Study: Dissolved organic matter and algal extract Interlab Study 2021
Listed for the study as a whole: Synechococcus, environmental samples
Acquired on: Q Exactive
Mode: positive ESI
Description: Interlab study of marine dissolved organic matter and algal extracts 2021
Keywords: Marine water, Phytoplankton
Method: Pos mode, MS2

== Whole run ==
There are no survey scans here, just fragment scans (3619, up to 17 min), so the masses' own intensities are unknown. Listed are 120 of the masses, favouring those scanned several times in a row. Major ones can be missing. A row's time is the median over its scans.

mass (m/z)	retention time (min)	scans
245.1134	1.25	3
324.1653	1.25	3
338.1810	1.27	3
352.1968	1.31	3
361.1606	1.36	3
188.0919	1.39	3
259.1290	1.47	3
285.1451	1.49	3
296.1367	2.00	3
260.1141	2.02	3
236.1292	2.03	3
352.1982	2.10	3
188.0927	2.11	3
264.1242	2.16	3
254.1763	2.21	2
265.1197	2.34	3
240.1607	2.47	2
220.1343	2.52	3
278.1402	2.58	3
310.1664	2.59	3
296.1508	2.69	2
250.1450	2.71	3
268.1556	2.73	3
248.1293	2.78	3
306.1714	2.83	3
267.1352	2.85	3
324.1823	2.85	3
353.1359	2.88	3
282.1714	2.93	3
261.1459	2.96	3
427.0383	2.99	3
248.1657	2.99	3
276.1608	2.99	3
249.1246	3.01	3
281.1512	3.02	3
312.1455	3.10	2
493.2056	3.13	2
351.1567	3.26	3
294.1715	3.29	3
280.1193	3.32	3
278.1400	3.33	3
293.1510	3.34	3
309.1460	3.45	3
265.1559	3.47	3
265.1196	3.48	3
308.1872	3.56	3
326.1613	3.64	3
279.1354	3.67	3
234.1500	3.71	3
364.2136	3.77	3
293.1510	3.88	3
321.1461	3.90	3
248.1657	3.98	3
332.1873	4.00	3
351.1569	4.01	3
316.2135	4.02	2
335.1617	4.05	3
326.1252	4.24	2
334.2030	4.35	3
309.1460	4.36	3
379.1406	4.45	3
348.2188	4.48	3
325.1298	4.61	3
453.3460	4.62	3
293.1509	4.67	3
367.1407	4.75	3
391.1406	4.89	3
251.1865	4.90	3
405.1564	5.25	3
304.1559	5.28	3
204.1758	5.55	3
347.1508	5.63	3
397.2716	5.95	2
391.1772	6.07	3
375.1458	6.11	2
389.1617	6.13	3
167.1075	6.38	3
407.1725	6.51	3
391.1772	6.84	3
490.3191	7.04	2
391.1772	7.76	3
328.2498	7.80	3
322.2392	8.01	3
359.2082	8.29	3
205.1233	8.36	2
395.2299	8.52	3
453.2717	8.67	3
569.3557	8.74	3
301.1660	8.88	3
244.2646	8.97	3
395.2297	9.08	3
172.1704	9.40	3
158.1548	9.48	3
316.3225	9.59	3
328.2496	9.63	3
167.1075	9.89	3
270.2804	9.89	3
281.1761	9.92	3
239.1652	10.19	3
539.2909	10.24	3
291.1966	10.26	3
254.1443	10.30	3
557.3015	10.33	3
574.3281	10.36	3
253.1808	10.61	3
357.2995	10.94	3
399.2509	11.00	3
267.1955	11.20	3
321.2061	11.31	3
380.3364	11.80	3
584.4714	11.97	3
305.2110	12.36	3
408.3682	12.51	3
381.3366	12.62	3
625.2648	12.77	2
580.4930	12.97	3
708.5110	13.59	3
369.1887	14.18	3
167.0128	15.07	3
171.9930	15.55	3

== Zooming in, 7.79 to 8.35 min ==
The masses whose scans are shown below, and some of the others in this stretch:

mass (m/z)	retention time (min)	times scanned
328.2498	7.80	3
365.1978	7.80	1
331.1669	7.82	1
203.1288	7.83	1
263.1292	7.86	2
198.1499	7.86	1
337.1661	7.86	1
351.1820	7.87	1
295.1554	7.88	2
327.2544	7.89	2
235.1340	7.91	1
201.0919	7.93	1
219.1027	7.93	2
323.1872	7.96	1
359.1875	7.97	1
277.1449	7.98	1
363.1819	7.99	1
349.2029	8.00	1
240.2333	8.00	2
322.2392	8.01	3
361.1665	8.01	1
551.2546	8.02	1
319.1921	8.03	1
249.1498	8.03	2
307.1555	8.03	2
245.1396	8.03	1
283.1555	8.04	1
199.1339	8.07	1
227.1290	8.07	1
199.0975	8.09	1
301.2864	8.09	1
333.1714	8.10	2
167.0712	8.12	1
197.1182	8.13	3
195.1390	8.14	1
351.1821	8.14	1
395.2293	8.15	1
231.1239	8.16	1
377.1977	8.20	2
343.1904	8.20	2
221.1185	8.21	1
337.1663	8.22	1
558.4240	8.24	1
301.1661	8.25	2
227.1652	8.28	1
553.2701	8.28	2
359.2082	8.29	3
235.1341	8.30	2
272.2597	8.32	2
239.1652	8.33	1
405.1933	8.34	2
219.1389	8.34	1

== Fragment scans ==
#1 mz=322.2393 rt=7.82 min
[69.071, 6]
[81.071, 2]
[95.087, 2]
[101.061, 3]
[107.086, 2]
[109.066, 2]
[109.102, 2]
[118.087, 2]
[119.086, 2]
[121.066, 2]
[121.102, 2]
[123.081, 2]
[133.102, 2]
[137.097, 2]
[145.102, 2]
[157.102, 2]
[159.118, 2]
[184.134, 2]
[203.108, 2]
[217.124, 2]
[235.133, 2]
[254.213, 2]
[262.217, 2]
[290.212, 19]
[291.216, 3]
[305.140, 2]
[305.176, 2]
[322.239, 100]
Composition C19H32NO3+; not identified further. (p = 0.99).
Peaks: 322.239 C19H32NO3+ (precursor) | 290.212 C18H28NO2+ loss of CH4O | 262.217 C17H28NO+ loss of C2H4O2 | 254.213 C15H28NO2+ loss of C4H4O | 235.133 C14H19O3+ loss of C5H13N | 184.134 C10H18NO2+ loss of C9H14O | 159.118 C12H15+ loss of C7H17NO3 | 157.102 C12H13+ | 145.102 C11H13+ loss of C8H19NO3 | 137.097 C9H13O+ loss of C10H19NO2 | 121.066 C8H9O+ | 119.086 C9H11+ | 118.087 C5H12NO2+ | 109.102 C8H13+ | 109.066 C7H9O+ | 107.086 C8H11+ | 101.061 C5H9O2+ | 95.087 C7H11+ | 81.071 C6H9+ | 69.071 C5H9+

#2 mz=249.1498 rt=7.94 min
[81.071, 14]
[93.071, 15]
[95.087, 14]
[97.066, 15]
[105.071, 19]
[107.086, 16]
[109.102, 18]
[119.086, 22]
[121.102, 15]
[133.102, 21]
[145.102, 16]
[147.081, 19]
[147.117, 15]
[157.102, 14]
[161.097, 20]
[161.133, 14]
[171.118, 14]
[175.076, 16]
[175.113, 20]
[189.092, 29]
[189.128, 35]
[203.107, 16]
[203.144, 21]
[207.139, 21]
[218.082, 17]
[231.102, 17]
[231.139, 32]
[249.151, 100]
Composition C15H21O3+; not identified further. (p = 1.00).
Peaks: 249.151 C15H21O3+ (precursor) | 231.139 C15H19O2+ loss of H2O | 207.139 C13H19O2+ loss of C2H2O | 203.144 C14H19O+ loss of CH2O2 | 203.107 C13H15O2+ loss of C2H6O | 189.128 C13H17O+ loss of C2H4O2 | 189.092 C12H13O2+ loss of C3H8O | 175.113 C12H15O+ loss of C3H6O2 | 175.076 C11H11O2+ loss of C4H10O | 171.118 C13H15+ loss of C2H6O3 | 161.133 C12H17+ loss of C3H4O3 | 161.097 C11H13O+ loss of C4H8O2 | 157.102 C12H13+ loss of C3H8O3 | 147.117 C11H15+ loss of C4H6O3 | 147.081 C10H11O+ loss of C5H10O2 | 145.102 C11H13+ loss of C4H8O3 | 119.086 C9H11+ loss of C6H10O3 | 109.102 C8H13+ loss of C7H8O3 | 107.086 C8H11+ loss of C7H10O3 | 105.071 C8H9+ loss of C7H12O3 | 97.066 C6H9O+ loss of C9H12O2 | 95.087 C7H11+ loss of C8H10O3 | 93.071 C7H9+ loss of C8H12O3 | 81.071 C6H9+ loss of C9H12O3

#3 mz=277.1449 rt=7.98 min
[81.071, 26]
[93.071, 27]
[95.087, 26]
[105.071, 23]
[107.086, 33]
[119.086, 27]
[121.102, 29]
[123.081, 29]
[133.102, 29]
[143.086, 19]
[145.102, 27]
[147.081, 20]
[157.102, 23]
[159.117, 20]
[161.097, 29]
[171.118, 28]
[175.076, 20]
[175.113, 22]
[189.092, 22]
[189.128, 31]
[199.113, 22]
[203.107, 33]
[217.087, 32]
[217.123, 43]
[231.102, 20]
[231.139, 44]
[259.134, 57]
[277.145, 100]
Composition C16H21O4+; not identified further. (p = 1.00).
Peaks: 277.145 C16H21O4+ (precursor) | 259.134 C16H19O3+ loss of H2O | 231.139 C15H19O2+ loss of CH2O2 | 217.123 C14H17O2+ loss of C2H4O2 | 217.087 C13H13O3+ loss of C3H8O | 203.107 C13H15O2+ loss of C3H6O2 | 199.113 C14H15O+ loss of C2H6O3 | 189.128 C13H17O+ loss of C3H4O3 | 189.092 C12H13O2+ loss of C4H8O2 | 175.113 C12H15O+ loss of C4H6O3 | 175.076 C11H11O2+ loss of C5H10O2 | 171.118 C13H15+ loss of C3H6O4 | 161.097 C11H13O+ loss of C5H8O3 | 159.117 C12H15+ loss of C4H6O4 | 157.102 C12H13+ loss of C4H8O4 | 147.081 C10H11O+ loss of C6H10O3 | 145.102 C11H13+ loss of C5H8O4 | 143.086 C11H11+ loss of C5H10O4 | 119.086 C9H11+ loss of C7H10O4 | 107.086 C8H11+ loss of C8H10O4 | 105.071 C8H9+ loss of C8H12O4 | 95.087 C7H11+ loss of C9H10O4 | 93.071 C7H9+ loss of C9H12O4 | 81.071 C6H9+ loss of C10H12O4

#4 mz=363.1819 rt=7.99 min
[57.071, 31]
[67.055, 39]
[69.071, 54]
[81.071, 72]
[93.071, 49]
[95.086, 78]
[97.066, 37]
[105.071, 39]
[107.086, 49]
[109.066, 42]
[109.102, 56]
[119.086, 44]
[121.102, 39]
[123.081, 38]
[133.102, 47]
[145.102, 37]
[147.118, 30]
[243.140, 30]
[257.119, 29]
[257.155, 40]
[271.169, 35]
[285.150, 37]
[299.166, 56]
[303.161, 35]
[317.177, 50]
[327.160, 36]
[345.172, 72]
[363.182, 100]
C20H27O6+; most likely C20H26O6 as [M+H]+. No structure assigned. (p = 0.83).
Peaks: 363.182 C20H27O6+ (precursor) | 345.172 C20H25O5+ loss of H2O | 327.160 C20H23O4+ loss of 2 H2O | 317.177 C19H25O4+ loss of CH2O2 | 303.161 C18H23O4+ loss of C2H4O2 | 299.166 C19H23O3+ loss of CH2O2 + H2O | 285.150 C18H21O3+ loss of C2H6O3 | 257.155 C17H21O2+ loss of C3H6O4 | 257.119 C16H17O3+ loss of C4H10O3 | 243.140 C16H19O2+ loss of C4H8O4 | 147.118 C11H15+ | 145.102 C11H13+ | 119.086 C9H11+ | 109.102 C8H13+ | 109.066 C7H9O+ | 107.086 C8H11+ | 105.071 C8H9+ | 97.066 C6H9O+ | 95.086 C7H11+ | 93.071 C7H9+ | 81.071 C6H9+ | 69.071 C5H9+ | 67.055 C5H7+ | 57.071 C4H9+

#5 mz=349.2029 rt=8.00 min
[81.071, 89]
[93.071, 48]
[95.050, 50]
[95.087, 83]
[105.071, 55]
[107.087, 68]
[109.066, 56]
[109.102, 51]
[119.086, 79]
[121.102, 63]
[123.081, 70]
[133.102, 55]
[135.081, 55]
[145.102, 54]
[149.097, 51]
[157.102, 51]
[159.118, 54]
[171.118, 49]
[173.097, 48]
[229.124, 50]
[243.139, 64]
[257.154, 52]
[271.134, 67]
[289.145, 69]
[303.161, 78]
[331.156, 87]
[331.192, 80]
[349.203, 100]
C20H29O5+; most likely C20H28O5 as [M+H]+. No structure assigned. (p = 0.88).
Peaks: 349.203 C20H29O5+ (precursor) | 331.192 C20H27O4+ loss of H2O | 303.161 C18H23O4+ loss of C2H6O | 289.145 C17H21O4+ loss of C3H8O | 271.134 C17H19O3+ | 257.154 C17H21O2+ loss of C3H8O3 | 243.139 C16H19O2+ loss of C4H10O3 | 229.124 C15H17O2+ loss of C5H12O3 | 173.097 C12H13O+ loss of C8H16O4 | 171.118 C13H15+ loss of C7H14O5 | 159.118 C12H15+ loss of C8H14O5 | 157.102 C12H13+ loss of C8H16O5 | 149.097 C10H13O+ | 145.102 C11H13+ | 119.086 C9H11+ | 109.102 C8H13+ | 109.066 C7H9O+ | 107.087 C8H11+ | 105.071 C8H9+ | 95.087 C7H11+ | 95.050 C6H7O+ | 93.071 C7H9+ | 81.071 C6H9+

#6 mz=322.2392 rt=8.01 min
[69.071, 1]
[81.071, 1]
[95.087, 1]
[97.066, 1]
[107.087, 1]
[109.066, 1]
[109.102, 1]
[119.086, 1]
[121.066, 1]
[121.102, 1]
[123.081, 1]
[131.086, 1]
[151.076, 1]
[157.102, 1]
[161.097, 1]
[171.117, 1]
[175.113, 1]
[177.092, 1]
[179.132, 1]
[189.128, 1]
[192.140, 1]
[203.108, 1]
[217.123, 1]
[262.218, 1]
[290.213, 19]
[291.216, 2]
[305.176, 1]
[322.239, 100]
C19H32NO3+; most likely C19H31NO3 as [M+H]+. No structure assigned. (p = 0.84).
Peaks: 322.239 C19H32NO3+ (precursor) | 290.213 C18H28NO2+ loss of CH4O | 262.218 C17H28NO+ loss of C2H4O2 | 189.128 C13H17O+ loss of C6H15NO2 | 175.113 C12H15O+ loss of C7H17NO2 | 157.102 C12H13+ | 151.076 C9H11O2+ loss of C10H21NO | 121.066 C8H9O+ | 119.086 C9H11+ | 109.066 C7H9O+ | 107.087 C8H11+ | 81.071 C6H9+ | 69.071 C5H9+

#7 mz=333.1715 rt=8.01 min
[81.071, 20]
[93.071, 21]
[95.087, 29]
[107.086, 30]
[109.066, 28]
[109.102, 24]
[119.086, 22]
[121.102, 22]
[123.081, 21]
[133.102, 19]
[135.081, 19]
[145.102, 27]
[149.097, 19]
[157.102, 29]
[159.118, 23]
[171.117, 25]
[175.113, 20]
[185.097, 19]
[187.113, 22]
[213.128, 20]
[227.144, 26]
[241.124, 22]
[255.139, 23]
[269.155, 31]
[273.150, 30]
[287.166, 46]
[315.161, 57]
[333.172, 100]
Composition C19H25O5+; not identified further. (p = 1.00).
Peaks: 333.172 C19H25O5+ (precursor) | 315.161 C19H23O4+ loss of H2O | 287.166 C18H23O3+ loss of CH2O2 | 273.150 C17H21O3+ loss of C2H4O2 | 269.155 C18H21O2+ loss of CH2O2 + H2O | 255.139 C17H19O2+ loss of C2H6O3 | 241.124 C16H17O2+ loss of C3H8O3 | 227.144 C16H19O+ loss of C3H6O4 | 213.128 C15H17O+ loss of C4H8O4 | 187.113 C13H15O+ loss of C6H10O4 | 185.097 C13H13O+ loss of C6H12O4 | 175.113 C12H15O+ loss of C7H10O4 | 171.117 C13H15+ loss of C6H10O5 | 159.118 C12H15+ loss of C7H10O5 | 157.102 C12H13+ loss of C7H12O5 | 149.097 C10H13O+ loss of C9H12O4 | 145.102 C11H13+ loss of C8H12O5 | 119.086 C9H11+ | 109.102 C8H13+ | 109.066 C7H9O+ | 107.086 C8H11+ | 95.087 C7H11+ | 93.071 C7H9+ | 81.071 C6H9+

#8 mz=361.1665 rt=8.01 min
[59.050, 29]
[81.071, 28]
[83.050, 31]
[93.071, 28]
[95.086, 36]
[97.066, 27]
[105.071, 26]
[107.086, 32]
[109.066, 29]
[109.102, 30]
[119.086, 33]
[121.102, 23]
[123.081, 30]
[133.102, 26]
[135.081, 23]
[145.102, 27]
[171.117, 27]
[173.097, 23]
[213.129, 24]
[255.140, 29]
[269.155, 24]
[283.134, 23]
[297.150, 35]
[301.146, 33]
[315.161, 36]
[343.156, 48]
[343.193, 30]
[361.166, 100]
Composition C20H25O6+; not identified further. (p = 0.99).
Peaks: 361.166 C20H25O6+ (precursor) | 343.156 C20H23O5+ loss of H2O | 315.161 C19H23O4+ loss of CH2O2 | 301.146 C18H21O4+ loss of C2H4O2 | 297.150 C19H21O3+ loss of CH2O2 + H2O | 283.134 C18H19O3+ loss of C2H6O3 | 269.155 C18H21O2+ loss of C2H4O4 | 255.140 C17H19O2+ loss of C3H6O4 | 213.129 C15H17O+ loss of C5H8O5 | 173.097 C12H13O+ loss of C8H12O5 | 171.117 C13H15+ loss of C7H10O6 | 145.102 C11H13+ | 119.086 C9H11+ | 109.102 C8H13+ | 109.066 C7H9O+ | 107.086 C8H11+ | 105.071 C8H9+ | 97.066 C6H9O+ | 95.086 C7H11+ | 93.071 C7H9+ | 83.050 C5H7O+ | 81.071 C6H9+ | 59.050 C3H7O+

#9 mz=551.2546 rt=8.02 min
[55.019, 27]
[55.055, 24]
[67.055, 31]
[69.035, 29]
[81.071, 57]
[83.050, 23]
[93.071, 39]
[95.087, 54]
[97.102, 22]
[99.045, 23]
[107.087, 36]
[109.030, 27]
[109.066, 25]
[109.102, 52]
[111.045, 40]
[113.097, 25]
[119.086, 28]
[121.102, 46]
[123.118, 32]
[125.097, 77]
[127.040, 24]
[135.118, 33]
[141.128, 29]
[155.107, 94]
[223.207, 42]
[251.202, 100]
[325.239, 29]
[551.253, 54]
Low-mass fragments fit 135.118 C10H15+, 127.040 C6H7O3+, 125.097 C8H13O+, 123.118 C9H15+, 119.086 C9H11+, 113.097 C7H13O+, 111.045 C6H7O2+, 109.102 C8H13+, 109.066 C7H9O+, 109.030 C6H5O2+, 107.087 C8H11+, 99.045 C5H7O2+, 97.102 C7H13+, 95.087 C7H11+, 93.071 C7H9+, 83.050 C5H7O+, 81.071 C6H9+, 69.035 C4H5O+, 67.055 C5H7+, 55.055 C4H7+, 55.019 C3H3O+. Formula candidates: C25H43O11S+, score 0.09. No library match.

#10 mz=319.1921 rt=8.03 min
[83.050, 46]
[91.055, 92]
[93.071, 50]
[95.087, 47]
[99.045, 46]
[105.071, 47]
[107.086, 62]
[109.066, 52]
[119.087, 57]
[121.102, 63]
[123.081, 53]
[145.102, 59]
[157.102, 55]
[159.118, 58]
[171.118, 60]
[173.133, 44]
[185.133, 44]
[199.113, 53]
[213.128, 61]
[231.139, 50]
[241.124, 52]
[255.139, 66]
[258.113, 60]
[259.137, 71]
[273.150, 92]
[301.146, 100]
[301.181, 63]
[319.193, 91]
C19H27O4+; most likely C19H26O4 as [M+H]+. No structure assigned. (p = 0.86).
Peaks: 319.193 C19H27O4+ (precursor) | 301.181 C19H25O3+ loss of H2O | 273.150 C17H21O3+ loss of C2H6O | 255.139 C17H19O2+ | 241.124 C16H17O2+ | 231.139 C15H19O2+ loss of C4H8O2 | 213.128 C15H17O+ loss of C4H10O3 | 199.113 C14H15O+ loss of C5H12O3 | 185.133 C14H17+ loss of C5H10O4 | 173.133 C13H17+ loss of C6H10O4 | 171.118 C13H15+ loss of C6H12O4 | 159.118 C12H15+ loss of C7H12O4 | 157.102 C12H13+ loss of C7H14O4 | 145.102 C11H13+ loss of C8H14O4 | 119.087 C9H11+ | 109.066 C7H9O+ | 107.086 C8H11+ | 105.071 C8H9+ | 99.045 C5H7O2+ | 95.087 C7H11+ | 93.071 C7H9+ | 91.055 C7H7+ | 83.050 C5H7O+

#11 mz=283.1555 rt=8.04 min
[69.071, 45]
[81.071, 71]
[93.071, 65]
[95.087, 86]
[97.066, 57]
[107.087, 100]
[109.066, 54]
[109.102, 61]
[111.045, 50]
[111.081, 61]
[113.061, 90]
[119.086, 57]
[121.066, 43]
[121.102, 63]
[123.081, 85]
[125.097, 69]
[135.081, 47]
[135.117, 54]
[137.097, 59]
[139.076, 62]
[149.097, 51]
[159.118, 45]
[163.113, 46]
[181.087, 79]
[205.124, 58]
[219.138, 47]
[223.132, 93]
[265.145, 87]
C15H23O5+; most likely C15H22O5 as [M+H]+. No structure assigned. (p = 0.90).
Peaks: 265.145 C15H21O4+ loss of H2O | 219.138 C14H19O2+ loss of CH2O2 + H2O | 205.124 C13H17O2+ loss of C2H6O3 | 181.087 C10H13O3+ loss of C5H10O2 | 163.113 C11H15O+ loss of C4H8O4 | 159.118 C12H15+ loss of C3H8O5 | 149.097 C10H13O+ loss of C5H10O4 | 139.076 C8H11O2+ loss of C7H12O3 | 137.097 C9H13O+ loss of C6H10O4 | 135.117 C10H15+ loss of C5H8O5 | 125.097 C8H13O+ loss of C7H10O4 | 121.066 C8H9O+ loss of C7H14O4 | 119.086 C9H11+ loss of C6H12O5 | 113.061 C6H9O2+ loss of C9H14O3 | 111.081 C7H11O+ loss of C8H12O4 | 111.045 C6H7O2+ loss of C9H16O3 | 109.102 C8H13+ loss of C7H10O5 | 109.066 C7H9O+ loss of C8H14O4 | 107.087 C8H11+ loss of C7H12O5 | 97.066 C6H9O+ loss of C9H14O4 | 95.087 C7H11+ loss of C8H12O5 | 93.071 C7H9+ loss of C8H14O5 | 81.071 C6H9+ | 69.071 C5H9+

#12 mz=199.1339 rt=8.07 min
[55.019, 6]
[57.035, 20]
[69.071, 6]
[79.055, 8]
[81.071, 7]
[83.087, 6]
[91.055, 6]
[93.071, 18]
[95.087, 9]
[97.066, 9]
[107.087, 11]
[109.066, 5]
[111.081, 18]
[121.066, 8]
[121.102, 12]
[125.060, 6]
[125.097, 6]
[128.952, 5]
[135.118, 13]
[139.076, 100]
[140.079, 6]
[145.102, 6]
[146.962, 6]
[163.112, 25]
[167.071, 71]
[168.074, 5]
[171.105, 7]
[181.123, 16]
C11H19O3+; most likely C11H18O3 as [M+H]+. No structure assigned. (p = 0.79).
Peaks: 181.123 C11H17O2+ loss of H2O | 163.112 C11H15O+ loss of 2 H2O | 145.102 C11H13+ loss of 3 H2O | 139.076 C8H11O2+ loss of C3H8O | 135.118 C10H15+ loss of CH2O2 + H2O | 125.097 C8H13O+ loss of C3H6O2 | 125.060 C7H9O2+ loss of C4H10O | 121.066 C8H9O+ | 111.081 C7H11O+ loss of C4H8O2 | 109.066 C7H9O+ loss of C4H10O2 | 107.087 C8H11+ loss of C3H8O3 | 97.066 C6H9O+ loss of C5H10O2 | 95.087 C7H11+ loss of C4H8O3 | 93.071 C7H9+ loss of C4H10O3 | 91.055 C7H7+ | 83.087 C6H11+ loss of C5H8O3 | 81.071 C6H9+ loss of C5H10O3 | 79.055 C6H7+ loss of C5H12O3 | 69.071 C5H9+ loss of C6H10O3 | 57.035 C3H5O+ loss of C8H14O2 | 55.019 C3H3O+ loss of C8H16O2

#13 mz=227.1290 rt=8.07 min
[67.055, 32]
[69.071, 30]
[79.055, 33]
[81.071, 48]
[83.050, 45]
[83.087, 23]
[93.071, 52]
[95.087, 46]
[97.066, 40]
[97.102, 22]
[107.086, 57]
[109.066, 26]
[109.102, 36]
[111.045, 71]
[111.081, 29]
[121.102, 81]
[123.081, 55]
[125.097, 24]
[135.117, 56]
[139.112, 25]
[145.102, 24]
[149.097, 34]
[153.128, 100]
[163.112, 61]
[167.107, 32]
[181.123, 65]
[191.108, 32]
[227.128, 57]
Composition C12H19O4+; not identified further. (p = 1.00).
Peaks: 227.128 C12H19O4+ (precursor) | 191.108 C12H15O2+ loss of 2 H2O | 181.123 C11H17O2+ loss of CH2O2 | 167.107 C10H15O2+ loss of C2H4O2 | 163.112 C11H15O+ loss of CH2O2 + H2O | 153.128 C10H17O+ loss of C2H2O3 | 149.097 C10H13O+ loss of C2H6O3 | 145.102 C11H13+ | 139.112 C9H15O+ loss of C3H4O3 | 135.117 C10H15+ loss of C2H4O4 | 125.097 C8H13O+ loss of C4H6O3 | 111.081 C7H11O+ loss of C5H8O3 | 111.045 C6H7O2+ loss of C6H12O2 | 109.102 C8H13+ loss of C4H6O4 | 109.066 C7H9O+ loss of C5H10O3 | 107.086 C8H11+ loss of C4H8O4 | 97.102 C7H13+ loss of C5H6O4 | 97.066 C6H9O+ loss of C6H10O3 | 95.087 C7H11+ loss of C5H8O4 | 93.071 C7H9+ loss of C5H10O4 | 83.087 C6H11+ loss of C6H8O4 | 83.050 C5H7O+ loss of C7H12O3 | 81.071 C6H9+ loss of C6H10O4 | 79.055 C6H7+ loss of C6H12O4 | 69.071 C5H9+ loss of C7H10O4 | 67.055 C5H7+ loss of C7H12O4

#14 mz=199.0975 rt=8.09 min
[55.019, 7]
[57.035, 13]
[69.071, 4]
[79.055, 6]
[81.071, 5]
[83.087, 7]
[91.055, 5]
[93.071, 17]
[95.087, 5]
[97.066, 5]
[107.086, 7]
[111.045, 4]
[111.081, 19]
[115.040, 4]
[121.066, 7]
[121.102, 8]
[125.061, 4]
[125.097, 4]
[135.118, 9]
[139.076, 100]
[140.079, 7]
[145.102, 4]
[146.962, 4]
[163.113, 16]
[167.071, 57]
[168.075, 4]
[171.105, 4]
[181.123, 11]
C10H15O4+; most likely C10H14O4 as [M+H]+. No structure assigned. (p = 0.87).
Peaks: 167.071 C9H11O3+ loss of CH4O | 139.076 C8H11O2+ loss of C2H4O2 | 125.097 C8H13O+ loss of C2H2O3 | 125.061 C7H9O2+ loss of C3H6O2 | 121.066 C8H9O+ loss of C2H6O3 | 111.081 C7H11O+ loss of C3H4O3 | 107.086 C8H11+ loss of C2H4O4 | 97.066 C6H9O+ loss of C4H6O3 | 95.087 C7H11+ loss of C3H4O4 | 93.071 C7H9+ loss of C3H6O4 | 91.055 C7H7+ loss of C3H8O4 | 83.087 C6H11+ loss of C4H4O4 | 81.071 C6H9+ loss of C4H6O4 | 79.055 C6H7+ loss of C4H8O4 | 57.035 C3H5O+ loss of C7H10O3 | 55.019 C3H3O+ loss of C7H12O3

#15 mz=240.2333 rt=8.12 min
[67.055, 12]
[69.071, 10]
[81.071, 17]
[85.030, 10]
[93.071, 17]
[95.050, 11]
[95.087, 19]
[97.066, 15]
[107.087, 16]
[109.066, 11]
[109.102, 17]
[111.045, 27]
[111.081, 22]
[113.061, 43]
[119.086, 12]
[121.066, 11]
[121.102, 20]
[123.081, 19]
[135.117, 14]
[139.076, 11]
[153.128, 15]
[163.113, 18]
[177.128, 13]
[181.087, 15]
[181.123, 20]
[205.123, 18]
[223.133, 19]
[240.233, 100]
Tentative composition C15H30NO+. The call may need more than this one scan.

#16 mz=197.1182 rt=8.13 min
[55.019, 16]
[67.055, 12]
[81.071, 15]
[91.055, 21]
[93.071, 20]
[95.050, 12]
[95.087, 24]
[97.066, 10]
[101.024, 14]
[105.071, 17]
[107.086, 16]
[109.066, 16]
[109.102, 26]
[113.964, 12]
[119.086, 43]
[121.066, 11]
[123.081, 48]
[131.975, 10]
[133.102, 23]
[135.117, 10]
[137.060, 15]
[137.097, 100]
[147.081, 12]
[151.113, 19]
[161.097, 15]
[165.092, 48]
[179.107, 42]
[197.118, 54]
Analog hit: Methyl jasmonate | CCC=CCC1C(=O)CCC1CC(=O)OC | [M+H]+ | delta -28.0313 | -C2H4. Likely C11H16O3, observed as [M+H]+. The scaffold is a hypothesis.
Peaks: 197.118 C11H17O3+ (precursor) | 179.107 C11H15O2+ loss of H2O | 165.092 C10H13O2+ loss of CH4O | 161.097 C11H13O+ loss of 2 H2O | 151.113 C10H15O+ loss of CH2O2 | 147.081 C10H11O+ | 137.097 C9H13O+ loss of C2H4O2 | 137.060 C8H9O2+ loss of C3H8O | 121.066 C8H9O+ loss of C3H8O2 | 119.086 C9H11+ loss of C2H6O3 | 109.102 C8H13+ loss of C3H4O3 | 109.066 C7H9O+ loss of C4H8O2 | 107.086 C8H11+ loss of C3H6O3 | 105.071 C8H9+ loss of C3H8O3 | 97.066 C6H9O+ loss of C5H8O2 | 95.087 C7H11+ loss of C4H6O3 | 95.050 C6H7O+ loss of C5H10O2 | 93.071 C7H9+ loss of C4H8O3 | 91.055 C7H7+ loss of C4H10O3 | 81.071 C6H9+ loss of C5H8O3 | 67.055 C5H7+ loss of C6H10O3 | 55.019 C3H3O+ loss of C8H14O2

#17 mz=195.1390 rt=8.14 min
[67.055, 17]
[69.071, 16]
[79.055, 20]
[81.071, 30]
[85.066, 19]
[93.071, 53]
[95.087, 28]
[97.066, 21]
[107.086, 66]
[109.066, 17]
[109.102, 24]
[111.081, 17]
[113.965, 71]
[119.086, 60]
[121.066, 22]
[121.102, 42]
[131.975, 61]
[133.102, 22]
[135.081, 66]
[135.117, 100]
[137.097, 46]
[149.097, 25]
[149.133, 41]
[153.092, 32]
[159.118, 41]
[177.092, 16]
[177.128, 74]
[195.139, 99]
C12H19O2+; most likely C12H18O2 as [M+H]+. No structure assigned. (p = 0.91).
Peaks: 195.139 C12H19O2+ (precursor) | 177.128 C12H17O+ loss of H2O | 159.118 C12H15+ loss of 2 H2O | 153.092 C9H13O2+ loss of C3H6 | 149.133 C11H17+ loss of CH2O2 | 149.097 C10H13O+ loss of C2H6O | 137.097 C9H13O+ loss of C3H6O | 135.117 C10H15+ loss of C2H4O2 | 121.066 C8H9O+ loss of C4H10O | 119.086 C9H11+ loss of C3H8O2 | 111.081 C7H11O+ loss of C5H8O | 109.102 C8H13+ loss of C4H6O2 | 109.066 C7H9O+ loss of C5H10O | 107.086 C8H11+ loss of C4H8O2 | 97.066 C6H9O+ loss of C6H10O | 95.087 C7H11+ loss of C5H8O2 | 93.071 C7H9+ loss of C5H10O2 | 85.066 C5H9O+ loss of C7H10O | 81.071 C6H9+ loss of C6H10O2 | 79.055 C6H7+ loss of C6H12O2 | 69.071 C5H9+ loss of C7H10O2 | 67.055 C5H7+ loss of C7H12O2

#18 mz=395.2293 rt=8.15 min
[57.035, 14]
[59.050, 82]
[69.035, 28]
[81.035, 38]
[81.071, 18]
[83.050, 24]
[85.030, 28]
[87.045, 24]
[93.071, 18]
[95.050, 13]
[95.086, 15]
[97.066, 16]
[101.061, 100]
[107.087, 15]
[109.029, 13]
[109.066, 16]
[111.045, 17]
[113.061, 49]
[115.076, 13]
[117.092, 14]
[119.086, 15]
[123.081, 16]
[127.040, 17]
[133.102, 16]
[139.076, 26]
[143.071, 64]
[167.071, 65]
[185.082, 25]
Tentative composition C18H35O9+. (p = 0.59).
Peaks: 185.082 C9H13O4+ | 167.071 C9H11O3+ | 143.071 C7H11O3+ | 139.076 C8H11O2+ | 127.040 C6H7O3+ | 119.086 C9H11+ | 117.092 C6H13O2+ | 115.076 C6H11O2+ | 113.061 C6H9O2+ | 111.045 C6H7O2+ | 109.066 C7H9O+ | 109.029 C6H5O2+ | 107.087 C8H11+ | 101.061 C5H9O2+ | 97.066 C6H9O+ | 95.086 C7H11+ | 95.050 C6H7O+ | 93.071 C7H9+ | 87.045 C4H7O2+ | 85.030 C4H5O2+ | 83.050 C5H7O+ | 81.071 C6H9+ | 81.035 C5H5O+ | 69.035 C4H5O+ | 59.050 C3H7O+ | 57.035 C3H5O+

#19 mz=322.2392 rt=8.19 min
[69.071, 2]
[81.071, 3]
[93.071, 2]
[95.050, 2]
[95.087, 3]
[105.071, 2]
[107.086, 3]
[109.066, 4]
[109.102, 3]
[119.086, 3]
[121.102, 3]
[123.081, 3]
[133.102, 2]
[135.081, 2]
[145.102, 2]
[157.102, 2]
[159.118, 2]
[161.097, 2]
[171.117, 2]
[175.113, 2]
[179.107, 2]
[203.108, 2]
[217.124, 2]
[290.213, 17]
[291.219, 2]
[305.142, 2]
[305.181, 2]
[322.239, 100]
Composition C19H32NO3+; not identified further. (p = 0.98).
Peaks: 322.239 C19H32NO3+ (precursor) | 290.213 C18H28NO2+ loss of CH4O | 179.107 C11H15O2+ loss of C8H17NO | 175.113 C12H15O+ loss of C7H17NO2 | 171.117 C13H15+ | 161.097 C11H13O+ loss of C8H19NO2 | 159.118 C12H15+ loss of C7H17NO3 | 157.102 C12H13+ | 145.102 C11H13+ loss of C8H19NO3 | 119.086 C9H11+ | 109.102 C8H13+ | 109.066 C7H9O+ | 107.086 C8H11+ | 105.071 C8H9+ | 95.087 C7H11+ | 95.050 C6H7O+ | 93.071 C7H9+ | 81.071 C6H9+ | 69.071 C5H9+

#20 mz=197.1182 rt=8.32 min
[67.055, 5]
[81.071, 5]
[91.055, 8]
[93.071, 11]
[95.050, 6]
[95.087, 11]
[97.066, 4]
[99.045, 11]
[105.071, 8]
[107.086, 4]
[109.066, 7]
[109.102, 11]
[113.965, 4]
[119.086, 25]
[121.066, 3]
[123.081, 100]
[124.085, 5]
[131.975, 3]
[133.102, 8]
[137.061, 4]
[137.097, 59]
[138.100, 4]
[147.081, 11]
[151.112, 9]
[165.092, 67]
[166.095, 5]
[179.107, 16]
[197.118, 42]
Composition C11H17O3+; not identified further. (p = 1.00).
Peaks: 197.118 C11H17O3+ (precursor) | 179.107 C11H15O2+ loss of H2O | 165.092 C10H13O2+ loss of CH4O | 151.112 C10H15O+ loss of CH2O2 | 147.081 C10H11O+ | 137.097 C9H13O+ loss of C2H4O2 | 137.061 C8H9O2+ loss of C3H8O | 119.086 C9H11+ loss of C2H6O3 | 109.102 C8H13+ loss of C3H4O3 | 109.066 C7H9O+ loss of C4H8O2 | 105.071 C8H9+ loss of C3H8O3 | 99.045 C5H7O2+ loss of C6H10O | 97.066 C6H9O+ loss of C5H8O2 | 95.087 C7H11+ loss of C4H6O3 | 95.050 C6H7O+ loss of C5H10O2 | 93.071 C7H9+ loss of C4H8O3 | 91.055 C7H7+ loss of C4H10O3 | 81.071 C6H9+ loss of C5H8O3 | 67.055 C5H7+ loss of C6H10O3

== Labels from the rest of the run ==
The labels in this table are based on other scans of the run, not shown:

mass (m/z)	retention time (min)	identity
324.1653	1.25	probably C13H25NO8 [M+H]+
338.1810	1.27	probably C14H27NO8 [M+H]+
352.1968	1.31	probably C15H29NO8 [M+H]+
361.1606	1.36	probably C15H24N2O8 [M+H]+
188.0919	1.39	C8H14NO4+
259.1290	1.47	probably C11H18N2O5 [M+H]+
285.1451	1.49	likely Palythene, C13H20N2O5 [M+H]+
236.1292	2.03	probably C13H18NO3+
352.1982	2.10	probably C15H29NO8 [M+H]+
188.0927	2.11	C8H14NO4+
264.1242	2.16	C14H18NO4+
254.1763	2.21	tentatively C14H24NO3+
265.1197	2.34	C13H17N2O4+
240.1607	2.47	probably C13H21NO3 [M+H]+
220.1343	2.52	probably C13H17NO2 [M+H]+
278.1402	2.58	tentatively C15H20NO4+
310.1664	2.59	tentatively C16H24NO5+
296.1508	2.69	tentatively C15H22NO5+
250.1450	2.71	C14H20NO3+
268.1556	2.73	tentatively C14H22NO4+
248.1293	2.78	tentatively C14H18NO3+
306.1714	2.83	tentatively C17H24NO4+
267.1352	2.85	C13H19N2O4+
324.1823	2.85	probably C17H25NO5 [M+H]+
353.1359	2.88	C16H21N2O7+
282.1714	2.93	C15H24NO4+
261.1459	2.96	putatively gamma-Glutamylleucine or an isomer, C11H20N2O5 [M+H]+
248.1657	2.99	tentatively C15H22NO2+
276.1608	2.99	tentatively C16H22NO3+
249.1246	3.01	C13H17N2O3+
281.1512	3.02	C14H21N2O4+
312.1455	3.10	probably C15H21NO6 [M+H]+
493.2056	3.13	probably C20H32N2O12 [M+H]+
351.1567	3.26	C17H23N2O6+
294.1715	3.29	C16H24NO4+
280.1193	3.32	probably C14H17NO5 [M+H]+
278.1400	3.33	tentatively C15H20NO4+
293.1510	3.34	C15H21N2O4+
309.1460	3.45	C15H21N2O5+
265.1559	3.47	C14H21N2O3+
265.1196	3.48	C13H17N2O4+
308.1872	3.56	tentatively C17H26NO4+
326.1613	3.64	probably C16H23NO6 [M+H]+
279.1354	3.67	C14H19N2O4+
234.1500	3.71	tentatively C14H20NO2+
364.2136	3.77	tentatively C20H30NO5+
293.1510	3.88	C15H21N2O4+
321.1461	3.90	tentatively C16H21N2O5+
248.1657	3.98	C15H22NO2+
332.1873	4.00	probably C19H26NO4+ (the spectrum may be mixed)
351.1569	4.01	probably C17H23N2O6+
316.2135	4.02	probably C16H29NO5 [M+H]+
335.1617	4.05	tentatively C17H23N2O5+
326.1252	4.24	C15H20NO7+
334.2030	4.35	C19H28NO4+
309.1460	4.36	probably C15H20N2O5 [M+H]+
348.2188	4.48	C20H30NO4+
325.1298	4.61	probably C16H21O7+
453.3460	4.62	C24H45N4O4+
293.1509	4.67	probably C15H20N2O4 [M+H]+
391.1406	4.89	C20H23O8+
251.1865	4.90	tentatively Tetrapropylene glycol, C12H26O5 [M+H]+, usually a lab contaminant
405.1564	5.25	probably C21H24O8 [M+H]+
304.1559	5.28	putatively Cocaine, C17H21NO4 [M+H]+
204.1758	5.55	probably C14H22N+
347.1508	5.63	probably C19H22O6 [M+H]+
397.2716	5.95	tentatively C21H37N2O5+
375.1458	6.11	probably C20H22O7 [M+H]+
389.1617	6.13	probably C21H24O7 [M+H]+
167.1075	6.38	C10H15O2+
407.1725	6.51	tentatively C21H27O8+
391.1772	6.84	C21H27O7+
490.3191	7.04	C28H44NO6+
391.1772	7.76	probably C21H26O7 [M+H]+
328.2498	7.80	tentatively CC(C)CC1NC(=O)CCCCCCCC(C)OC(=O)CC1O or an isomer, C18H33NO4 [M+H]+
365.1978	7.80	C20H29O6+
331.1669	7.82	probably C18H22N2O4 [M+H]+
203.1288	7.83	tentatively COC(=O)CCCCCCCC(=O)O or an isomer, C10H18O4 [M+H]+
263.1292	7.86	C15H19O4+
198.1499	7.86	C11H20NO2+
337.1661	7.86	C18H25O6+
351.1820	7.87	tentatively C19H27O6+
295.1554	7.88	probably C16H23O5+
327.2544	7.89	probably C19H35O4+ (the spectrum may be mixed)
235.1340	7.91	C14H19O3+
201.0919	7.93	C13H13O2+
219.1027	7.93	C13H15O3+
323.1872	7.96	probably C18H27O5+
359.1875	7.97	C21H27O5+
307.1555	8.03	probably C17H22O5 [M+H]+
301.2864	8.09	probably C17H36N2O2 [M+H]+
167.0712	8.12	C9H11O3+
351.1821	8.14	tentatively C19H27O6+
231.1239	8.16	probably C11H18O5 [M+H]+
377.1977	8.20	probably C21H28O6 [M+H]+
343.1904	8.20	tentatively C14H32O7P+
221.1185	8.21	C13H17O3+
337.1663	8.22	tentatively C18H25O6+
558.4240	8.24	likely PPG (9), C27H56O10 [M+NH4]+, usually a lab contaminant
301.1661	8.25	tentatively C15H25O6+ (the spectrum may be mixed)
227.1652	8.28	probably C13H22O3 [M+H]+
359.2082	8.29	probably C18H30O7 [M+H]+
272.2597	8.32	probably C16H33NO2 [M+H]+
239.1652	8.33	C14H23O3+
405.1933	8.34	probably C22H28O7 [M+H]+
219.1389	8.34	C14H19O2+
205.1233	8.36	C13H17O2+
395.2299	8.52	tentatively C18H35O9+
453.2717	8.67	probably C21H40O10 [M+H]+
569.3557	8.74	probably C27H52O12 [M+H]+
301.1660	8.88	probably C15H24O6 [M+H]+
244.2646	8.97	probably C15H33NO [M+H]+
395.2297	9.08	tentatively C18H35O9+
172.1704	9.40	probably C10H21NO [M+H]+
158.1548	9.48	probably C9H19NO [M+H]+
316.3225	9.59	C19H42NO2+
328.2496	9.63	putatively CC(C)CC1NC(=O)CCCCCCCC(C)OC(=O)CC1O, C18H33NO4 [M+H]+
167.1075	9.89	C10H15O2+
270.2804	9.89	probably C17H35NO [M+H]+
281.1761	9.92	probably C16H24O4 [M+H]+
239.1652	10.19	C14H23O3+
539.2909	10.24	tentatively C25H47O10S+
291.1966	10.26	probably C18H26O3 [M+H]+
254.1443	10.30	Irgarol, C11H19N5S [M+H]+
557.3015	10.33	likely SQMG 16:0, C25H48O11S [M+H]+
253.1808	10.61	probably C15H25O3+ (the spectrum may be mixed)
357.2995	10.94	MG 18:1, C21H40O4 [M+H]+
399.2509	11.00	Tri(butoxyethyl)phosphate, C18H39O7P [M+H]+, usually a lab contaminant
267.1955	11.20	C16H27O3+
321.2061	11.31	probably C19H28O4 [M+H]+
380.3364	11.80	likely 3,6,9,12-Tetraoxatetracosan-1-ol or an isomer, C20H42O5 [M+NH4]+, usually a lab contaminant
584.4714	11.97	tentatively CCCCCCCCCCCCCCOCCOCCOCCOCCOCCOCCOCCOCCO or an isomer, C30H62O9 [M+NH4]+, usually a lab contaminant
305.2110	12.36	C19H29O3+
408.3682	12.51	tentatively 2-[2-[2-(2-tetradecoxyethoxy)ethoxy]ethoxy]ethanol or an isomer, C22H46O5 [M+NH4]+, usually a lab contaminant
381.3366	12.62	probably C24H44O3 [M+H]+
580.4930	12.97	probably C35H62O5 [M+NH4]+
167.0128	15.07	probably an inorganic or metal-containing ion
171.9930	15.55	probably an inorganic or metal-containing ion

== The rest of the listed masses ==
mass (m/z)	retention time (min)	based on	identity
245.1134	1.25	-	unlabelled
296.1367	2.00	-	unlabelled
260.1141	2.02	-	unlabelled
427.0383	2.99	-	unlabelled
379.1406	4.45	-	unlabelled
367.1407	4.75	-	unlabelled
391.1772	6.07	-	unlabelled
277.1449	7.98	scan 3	C16H21O4+
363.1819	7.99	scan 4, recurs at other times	probably C20H26O6 [M+H]+ (perhaps background, or a peak's tail)
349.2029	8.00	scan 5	probably C20H28O5 [M+H]+
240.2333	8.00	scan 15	tentatively C15H30NO+
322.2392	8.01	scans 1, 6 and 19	probably C19H31NO3 [M+H]+
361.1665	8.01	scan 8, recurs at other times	C20H25O6+ (perhaps background, or a peak's tail)
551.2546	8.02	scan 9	unlabelled
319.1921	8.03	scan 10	probably C19H26O4 [M+H]+
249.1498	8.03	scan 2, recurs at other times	C15H21O3+ (perhaps background, or a peak's tail)
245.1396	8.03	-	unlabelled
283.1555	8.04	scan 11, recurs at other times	probably C15H22O5 [M+H]+ (perhaps background, or a peak's tail)
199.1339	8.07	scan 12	probably C11H18O3 [M+H]+
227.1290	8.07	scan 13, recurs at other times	C12H19O4+ (perhaps background, or a peak's tail)
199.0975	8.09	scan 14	probably C10H14O4 [M+H]+
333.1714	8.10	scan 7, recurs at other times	C19H25O5+ (perhaps background, or a peak's tail)
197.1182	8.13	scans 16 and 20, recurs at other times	probably C11H16O3 [M+H]+ (perhaps background, or a peak's tail)
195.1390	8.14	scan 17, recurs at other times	probably C12H18O2 [M+H]+ (perhaps background, or a peak's tail)
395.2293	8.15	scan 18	tentatively C18H35O9+
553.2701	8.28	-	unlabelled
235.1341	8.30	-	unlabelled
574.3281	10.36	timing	probably [M+NH4]+ of the molecule that gives 557.3015 (likely SQMG 16:0)
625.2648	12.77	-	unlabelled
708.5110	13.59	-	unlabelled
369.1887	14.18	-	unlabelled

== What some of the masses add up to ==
- At 10.33 min, 2 masses probably come from one molecule, likely SQMG 16:0 (C25H48O11S): 557.3015 [M+H]+ and 574.3281 [M+NH4]+.